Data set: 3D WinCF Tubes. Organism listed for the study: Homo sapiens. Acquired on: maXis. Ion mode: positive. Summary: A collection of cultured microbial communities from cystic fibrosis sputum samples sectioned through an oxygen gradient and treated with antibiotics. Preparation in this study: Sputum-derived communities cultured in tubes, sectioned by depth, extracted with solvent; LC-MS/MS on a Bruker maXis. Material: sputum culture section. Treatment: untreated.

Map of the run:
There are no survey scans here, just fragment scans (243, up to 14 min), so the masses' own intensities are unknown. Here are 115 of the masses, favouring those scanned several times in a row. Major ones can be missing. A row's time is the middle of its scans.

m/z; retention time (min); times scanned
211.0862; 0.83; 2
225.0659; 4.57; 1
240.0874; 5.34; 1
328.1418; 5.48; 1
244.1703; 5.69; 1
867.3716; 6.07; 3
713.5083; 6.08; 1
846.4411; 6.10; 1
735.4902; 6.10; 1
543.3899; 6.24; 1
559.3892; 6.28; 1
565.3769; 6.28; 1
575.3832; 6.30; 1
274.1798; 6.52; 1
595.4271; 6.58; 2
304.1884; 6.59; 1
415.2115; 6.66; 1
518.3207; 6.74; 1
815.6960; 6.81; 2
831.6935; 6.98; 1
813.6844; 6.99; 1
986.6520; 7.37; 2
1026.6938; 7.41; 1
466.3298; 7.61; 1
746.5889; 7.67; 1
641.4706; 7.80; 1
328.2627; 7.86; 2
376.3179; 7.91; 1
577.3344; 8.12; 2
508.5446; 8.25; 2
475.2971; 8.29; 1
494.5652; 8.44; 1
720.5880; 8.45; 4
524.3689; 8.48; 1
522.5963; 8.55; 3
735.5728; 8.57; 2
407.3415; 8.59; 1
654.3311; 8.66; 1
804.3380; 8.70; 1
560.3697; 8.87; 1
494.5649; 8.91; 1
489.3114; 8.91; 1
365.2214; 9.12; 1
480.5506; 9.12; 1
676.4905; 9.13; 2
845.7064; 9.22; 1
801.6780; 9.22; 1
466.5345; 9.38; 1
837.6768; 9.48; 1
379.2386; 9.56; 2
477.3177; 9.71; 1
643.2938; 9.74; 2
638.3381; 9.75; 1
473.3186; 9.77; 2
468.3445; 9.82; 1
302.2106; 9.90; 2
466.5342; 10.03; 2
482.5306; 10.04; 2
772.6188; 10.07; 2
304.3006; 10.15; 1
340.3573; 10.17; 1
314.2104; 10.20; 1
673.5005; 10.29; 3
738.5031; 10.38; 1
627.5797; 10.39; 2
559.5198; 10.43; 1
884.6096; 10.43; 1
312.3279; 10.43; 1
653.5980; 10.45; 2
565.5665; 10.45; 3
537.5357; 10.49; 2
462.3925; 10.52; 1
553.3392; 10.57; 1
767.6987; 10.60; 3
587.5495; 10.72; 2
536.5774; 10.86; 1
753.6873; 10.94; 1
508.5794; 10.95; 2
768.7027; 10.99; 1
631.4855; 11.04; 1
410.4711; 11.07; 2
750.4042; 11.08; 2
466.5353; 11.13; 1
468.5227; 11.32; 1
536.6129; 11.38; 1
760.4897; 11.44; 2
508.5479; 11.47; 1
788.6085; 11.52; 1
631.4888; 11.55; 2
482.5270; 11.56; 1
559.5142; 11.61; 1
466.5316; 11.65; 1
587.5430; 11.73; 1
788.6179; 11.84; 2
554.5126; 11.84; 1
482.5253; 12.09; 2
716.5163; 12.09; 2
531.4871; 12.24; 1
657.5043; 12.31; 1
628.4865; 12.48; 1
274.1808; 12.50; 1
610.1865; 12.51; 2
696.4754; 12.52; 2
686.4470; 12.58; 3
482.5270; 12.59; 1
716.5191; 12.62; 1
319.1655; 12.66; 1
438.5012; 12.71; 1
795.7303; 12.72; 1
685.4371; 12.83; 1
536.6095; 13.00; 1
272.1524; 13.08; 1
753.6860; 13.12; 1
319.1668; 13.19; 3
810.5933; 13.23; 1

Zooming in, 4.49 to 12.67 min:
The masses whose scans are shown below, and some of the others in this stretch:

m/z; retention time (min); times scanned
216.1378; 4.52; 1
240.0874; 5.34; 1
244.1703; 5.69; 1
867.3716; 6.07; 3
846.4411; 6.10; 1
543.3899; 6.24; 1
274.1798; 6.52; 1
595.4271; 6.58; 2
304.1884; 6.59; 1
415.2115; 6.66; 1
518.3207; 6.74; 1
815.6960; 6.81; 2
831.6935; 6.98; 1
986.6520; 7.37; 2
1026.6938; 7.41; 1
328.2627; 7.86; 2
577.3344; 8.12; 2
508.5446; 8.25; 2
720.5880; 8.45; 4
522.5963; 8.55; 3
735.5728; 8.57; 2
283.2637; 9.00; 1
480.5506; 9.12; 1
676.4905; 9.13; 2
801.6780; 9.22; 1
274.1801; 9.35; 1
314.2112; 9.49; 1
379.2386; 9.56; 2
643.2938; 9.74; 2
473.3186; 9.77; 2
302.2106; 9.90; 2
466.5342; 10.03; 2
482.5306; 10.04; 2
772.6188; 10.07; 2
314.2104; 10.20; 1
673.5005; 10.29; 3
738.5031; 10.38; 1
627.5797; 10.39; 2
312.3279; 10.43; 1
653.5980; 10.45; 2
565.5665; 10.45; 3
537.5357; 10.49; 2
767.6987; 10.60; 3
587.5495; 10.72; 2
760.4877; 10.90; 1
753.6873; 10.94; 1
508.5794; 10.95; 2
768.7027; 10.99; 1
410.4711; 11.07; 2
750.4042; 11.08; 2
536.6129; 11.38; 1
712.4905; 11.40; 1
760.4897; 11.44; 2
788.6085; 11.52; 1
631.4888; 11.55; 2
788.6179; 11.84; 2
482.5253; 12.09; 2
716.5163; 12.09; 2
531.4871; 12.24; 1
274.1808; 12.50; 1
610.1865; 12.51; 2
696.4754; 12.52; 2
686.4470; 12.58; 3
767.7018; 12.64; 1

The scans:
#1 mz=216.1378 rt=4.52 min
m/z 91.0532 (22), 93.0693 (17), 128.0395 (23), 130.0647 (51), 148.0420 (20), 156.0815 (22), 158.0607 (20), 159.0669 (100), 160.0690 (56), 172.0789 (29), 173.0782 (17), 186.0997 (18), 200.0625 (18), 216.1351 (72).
Fragments with one fitting formula: 130.0647 C9H8N+.

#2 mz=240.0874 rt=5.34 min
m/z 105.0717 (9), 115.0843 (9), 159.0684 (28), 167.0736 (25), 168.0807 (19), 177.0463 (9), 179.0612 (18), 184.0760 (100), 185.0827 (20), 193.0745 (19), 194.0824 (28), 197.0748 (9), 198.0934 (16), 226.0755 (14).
Losses from the precursor: CH2O2 to 194.0824.

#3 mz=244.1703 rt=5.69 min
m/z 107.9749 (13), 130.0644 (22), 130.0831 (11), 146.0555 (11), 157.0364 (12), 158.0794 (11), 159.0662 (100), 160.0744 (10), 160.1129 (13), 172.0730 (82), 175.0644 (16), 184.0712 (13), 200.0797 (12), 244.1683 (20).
Ion C16H22NO+, likely [M+H]+ of C16H21NO; structure open. Some main peaks are unassigned, so the spectrum may be mixed.

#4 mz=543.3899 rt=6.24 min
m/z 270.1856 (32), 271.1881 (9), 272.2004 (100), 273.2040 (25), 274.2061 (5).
Ion formula probably C36H51N2O2+. Confidence 0.76.
Assigned peaks:
- 270.1856 = C18H24NO+
- 272.2004 = C18H26NO+

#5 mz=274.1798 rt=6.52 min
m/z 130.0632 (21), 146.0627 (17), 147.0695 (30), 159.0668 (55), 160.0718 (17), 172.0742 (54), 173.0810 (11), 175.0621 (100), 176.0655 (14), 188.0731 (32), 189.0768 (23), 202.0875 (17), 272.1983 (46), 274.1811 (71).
Ion formula probably C17H24NO2+. This spectrum alone may not be enough to confirm it.

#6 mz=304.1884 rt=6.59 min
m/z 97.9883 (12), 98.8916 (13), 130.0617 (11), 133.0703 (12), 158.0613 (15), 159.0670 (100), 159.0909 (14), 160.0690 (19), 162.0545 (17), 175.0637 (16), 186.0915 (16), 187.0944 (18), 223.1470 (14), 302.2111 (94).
Ion formula probably C18H26NO3+. A better scan would help confirm this.

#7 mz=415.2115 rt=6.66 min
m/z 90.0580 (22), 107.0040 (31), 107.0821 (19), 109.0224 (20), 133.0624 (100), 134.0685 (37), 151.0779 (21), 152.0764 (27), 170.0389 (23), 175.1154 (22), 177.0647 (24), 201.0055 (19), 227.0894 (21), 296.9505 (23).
No annotation.

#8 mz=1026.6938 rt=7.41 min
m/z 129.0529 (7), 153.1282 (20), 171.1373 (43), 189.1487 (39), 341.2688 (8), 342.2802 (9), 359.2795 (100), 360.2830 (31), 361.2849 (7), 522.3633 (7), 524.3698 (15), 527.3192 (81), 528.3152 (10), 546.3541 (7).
Ion formula probably C52H100NO18+. This ion alone may not settle the call. Confidence 0.80.
Assigned peaks:
- 129.0529 = C6H9O3+
- 153.1282 = C10H17O+
- 171.1373 = C10H19O2+
- 189.1487 = C10H21O3+
- 341.2688 = C20H37O4+
- 342.2802 = C23H36NO+
- 359.2795 = C20H39O5+

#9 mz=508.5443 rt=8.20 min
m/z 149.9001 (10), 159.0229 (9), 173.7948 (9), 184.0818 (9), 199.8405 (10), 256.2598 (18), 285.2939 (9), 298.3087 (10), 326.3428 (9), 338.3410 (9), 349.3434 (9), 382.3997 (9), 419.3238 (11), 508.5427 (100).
Ion formula probably C34H70NO+.

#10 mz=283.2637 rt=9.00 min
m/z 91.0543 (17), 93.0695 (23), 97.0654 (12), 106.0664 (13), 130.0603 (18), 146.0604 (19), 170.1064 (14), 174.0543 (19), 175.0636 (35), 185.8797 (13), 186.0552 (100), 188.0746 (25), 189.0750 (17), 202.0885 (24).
Fragments with one fitting formula: 97.0654 C6H9O+.

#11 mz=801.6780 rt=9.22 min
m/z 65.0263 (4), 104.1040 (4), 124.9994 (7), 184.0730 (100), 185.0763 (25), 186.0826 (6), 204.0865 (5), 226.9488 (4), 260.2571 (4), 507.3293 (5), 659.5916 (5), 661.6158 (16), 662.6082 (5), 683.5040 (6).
Likely the lipid SM 41:1;O2 (C46H93N2O6P, [M+H]+). Confidence 0.71.
Assigned peaks:
- 124.9994 = C2H6O4P+
- 184.0730 = C5H15NO4P+
- 260.2571 = C15H34NO2+

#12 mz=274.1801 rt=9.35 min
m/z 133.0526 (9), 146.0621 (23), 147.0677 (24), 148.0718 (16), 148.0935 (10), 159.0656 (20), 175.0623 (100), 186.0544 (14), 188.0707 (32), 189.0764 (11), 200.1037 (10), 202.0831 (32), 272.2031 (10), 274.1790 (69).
Ion C17H24NO2+, likely [M+H]+ of C17H23NO2; structure open. Confidence 0.96.
Assigned peaks:
- 188.0707 = C11H10NO2+ (C6H14 lost)
- 274.1790 = C17H24NO2+ (precursor)

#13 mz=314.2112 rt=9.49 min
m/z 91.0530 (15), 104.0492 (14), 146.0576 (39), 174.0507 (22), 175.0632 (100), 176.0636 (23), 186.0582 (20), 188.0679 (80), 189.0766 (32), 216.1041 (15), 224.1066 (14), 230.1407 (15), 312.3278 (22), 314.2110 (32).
Ion C20H28NO2+, likely [M+H]+ of C20H27NO2; structure open. Some main peaks are unassigned, so the spectrum may be mixed.

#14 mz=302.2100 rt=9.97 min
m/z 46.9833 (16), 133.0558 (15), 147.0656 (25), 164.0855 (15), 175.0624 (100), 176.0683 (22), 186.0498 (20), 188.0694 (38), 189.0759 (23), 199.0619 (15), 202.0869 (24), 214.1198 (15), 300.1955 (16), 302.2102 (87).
Ion formula probably C19H28NO2+.

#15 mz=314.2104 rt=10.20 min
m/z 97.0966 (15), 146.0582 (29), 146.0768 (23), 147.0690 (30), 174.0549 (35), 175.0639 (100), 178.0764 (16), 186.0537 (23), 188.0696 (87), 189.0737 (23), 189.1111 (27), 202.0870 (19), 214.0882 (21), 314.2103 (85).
Ion C20H28NO2+, likely [M+H]+ of C20H27NO2; structure open.

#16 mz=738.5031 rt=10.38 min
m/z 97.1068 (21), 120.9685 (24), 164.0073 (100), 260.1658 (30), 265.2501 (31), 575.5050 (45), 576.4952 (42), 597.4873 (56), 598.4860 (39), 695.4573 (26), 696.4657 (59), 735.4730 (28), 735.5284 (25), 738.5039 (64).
Ion formula probably C39H74NNaO8P+. Confidence 0.57. Class: Glycerophospholipids.
Assigned peaks:
- 120.9685 = C2H2O4P+
- 164.0073 = C2H8NNaO4P+
- 575.5050 = C37H67O4+
- 598.4860 = C38H64NO4+
- 695.4573 = C37H69NaO8P+ (C2H5N lost)
- 738.5039 = C39H74NNaO8P+ (precursor)

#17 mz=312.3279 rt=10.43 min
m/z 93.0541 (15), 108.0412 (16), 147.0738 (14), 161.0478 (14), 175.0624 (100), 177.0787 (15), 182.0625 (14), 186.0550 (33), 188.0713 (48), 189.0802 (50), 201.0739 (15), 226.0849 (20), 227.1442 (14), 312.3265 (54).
Fragments with one fitting formula: 93.0541 C3H9O3+.

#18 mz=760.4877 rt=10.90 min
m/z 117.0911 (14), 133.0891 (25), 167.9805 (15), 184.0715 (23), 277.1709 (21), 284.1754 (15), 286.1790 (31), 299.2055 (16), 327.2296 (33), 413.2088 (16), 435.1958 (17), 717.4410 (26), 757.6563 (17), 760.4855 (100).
The ion is best explained as C43H71NO8P+.
Assigned peaks:
- 117.0911 = C6H13O2+
- 184.0715 = C5H15NO4P+
- 717.4410 = C41H66O8P+ (C2H5N lost)
- 760.4855 = C43H71NO8P+ (precursor)

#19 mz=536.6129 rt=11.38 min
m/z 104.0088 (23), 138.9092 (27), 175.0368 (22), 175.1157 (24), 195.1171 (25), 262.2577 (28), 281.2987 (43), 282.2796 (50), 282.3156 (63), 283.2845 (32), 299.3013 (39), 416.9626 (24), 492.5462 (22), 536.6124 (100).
Ion formula probably C37H78N+. Some main peaks are unassigned, so the spectrum may be mixed.

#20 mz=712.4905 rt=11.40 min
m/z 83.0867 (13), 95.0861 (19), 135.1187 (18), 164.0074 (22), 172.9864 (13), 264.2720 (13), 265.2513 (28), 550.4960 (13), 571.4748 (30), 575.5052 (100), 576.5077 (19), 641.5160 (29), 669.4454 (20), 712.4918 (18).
Likely the lipid PE 34:4 (C39H70NO8P, [M+H]+). Confidence 0.71.
Assigned peaks:
- 83.0867 = C6H11+
- 95.0861 = C7H11+
- 265.2513 = C18H33O+
- 571.4748 = C37H63O4+
- 575.5052 = C37H67O4+
- 669.4454 = C37H66O8P+ (C2H5N lost)
- 712.4918 = C39H71NO8P+ (precursor)

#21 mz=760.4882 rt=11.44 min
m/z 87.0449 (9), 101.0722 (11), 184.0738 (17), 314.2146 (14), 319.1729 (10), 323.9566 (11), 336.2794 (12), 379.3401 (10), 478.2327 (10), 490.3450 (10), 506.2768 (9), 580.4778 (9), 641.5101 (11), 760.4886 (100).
Precursor ion composition C43H71NO8P+; no structure assigned.
Assigned peaks:
- 87.0449 = C4H7O2+
- 478.2327 = C25H37NO6P+
- 490.3450 = C29H49NO3P+
- 641.5101 = C41H69O5+
- 760.4886 = C43H71NO8P+ (precursor)

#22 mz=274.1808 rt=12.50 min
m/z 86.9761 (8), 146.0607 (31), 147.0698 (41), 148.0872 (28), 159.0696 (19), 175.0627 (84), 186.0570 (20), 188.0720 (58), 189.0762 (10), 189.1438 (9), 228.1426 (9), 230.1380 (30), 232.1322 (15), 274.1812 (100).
Ion C17H24NO2+, likely [M+H]+ of C17H23NO2; structure open.

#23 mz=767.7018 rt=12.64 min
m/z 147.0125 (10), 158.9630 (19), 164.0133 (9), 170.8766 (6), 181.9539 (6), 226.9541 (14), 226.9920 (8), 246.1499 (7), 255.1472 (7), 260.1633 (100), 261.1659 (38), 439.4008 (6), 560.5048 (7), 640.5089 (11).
Unassigned.

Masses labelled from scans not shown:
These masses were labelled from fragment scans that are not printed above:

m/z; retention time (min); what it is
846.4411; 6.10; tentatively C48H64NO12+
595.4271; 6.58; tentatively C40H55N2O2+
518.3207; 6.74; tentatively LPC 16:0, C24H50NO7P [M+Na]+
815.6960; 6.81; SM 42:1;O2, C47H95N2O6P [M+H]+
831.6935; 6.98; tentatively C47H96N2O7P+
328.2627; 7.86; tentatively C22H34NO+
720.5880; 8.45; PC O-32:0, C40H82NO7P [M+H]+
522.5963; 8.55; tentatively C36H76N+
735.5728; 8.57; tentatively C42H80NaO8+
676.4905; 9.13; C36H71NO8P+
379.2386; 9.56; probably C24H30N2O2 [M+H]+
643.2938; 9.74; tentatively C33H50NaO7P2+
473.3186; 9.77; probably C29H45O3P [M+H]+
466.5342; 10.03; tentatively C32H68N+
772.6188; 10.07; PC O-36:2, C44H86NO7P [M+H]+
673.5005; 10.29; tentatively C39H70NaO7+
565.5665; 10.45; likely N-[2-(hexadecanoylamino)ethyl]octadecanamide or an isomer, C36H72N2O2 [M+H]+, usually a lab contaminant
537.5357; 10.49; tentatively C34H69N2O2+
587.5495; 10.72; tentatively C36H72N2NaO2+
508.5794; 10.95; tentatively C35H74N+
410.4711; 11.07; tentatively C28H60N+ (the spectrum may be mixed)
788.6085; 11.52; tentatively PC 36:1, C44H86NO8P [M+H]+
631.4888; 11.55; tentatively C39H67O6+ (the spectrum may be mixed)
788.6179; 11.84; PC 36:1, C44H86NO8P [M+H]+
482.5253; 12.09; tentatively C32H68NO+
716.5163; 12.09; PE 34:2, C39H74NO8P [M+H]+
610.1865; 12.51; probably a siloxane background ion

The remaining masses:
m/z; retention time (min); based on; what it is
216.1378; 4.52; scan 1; not assigned
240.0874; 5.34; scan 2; not assigned
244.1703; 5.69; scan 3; probably C16H21NO [M+H]+ (the spectrum may be mixed)
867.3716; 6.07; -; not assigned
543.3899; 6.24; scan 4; tentatively C36H51N2O2+
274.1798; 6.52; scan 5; tentatively C17H24NO2+
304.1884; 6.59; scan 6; tentatively C18H26NO3+
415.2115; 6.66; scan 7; not assigned
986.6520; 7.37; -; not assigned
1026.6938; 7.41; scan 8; tentatively C52H100NO18+
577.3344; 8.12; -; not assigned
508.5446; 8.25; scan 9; tentatively C34H70NO+
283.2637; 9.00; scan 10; not assigned
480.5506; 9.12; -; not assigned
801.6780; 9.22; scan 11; likely SM 41:1;O2, C46H93N2O6P [M+H]+
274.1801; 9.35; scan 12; probably C17H23NO2 [M+H]+
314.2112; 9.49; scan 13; probably C20H27NO2 [M+H]+ (the spectrum may be mixed)
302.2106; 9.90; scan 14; tentatively C19H28NO2+
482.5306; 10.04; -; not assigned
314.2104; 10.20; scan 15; probably C20H27NO2 [M+H]+
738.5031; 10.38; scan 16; tentatively C39H74NNaO8P+
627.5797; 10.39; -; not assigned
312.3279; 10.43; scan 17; not assigned
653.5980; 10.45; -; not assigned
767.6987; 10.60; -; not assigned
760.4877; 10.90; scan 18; C43H71NO8P+
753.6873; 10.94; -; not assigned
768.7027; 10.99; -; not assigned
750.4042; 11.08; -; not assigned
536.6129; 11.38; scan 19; tentatively C37H78N+ (the spectrum may be mixed)
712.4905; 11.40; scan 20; likely PE 34:4, C39H70NO8P [M+H]+
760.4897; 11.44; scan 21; C43H71NO8P+
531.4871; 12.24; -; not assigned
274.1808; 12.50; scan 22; probably C17H23NO2 [M+H]+
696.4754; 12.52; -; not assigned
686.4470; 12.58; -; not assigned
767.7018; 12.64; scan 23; not assigned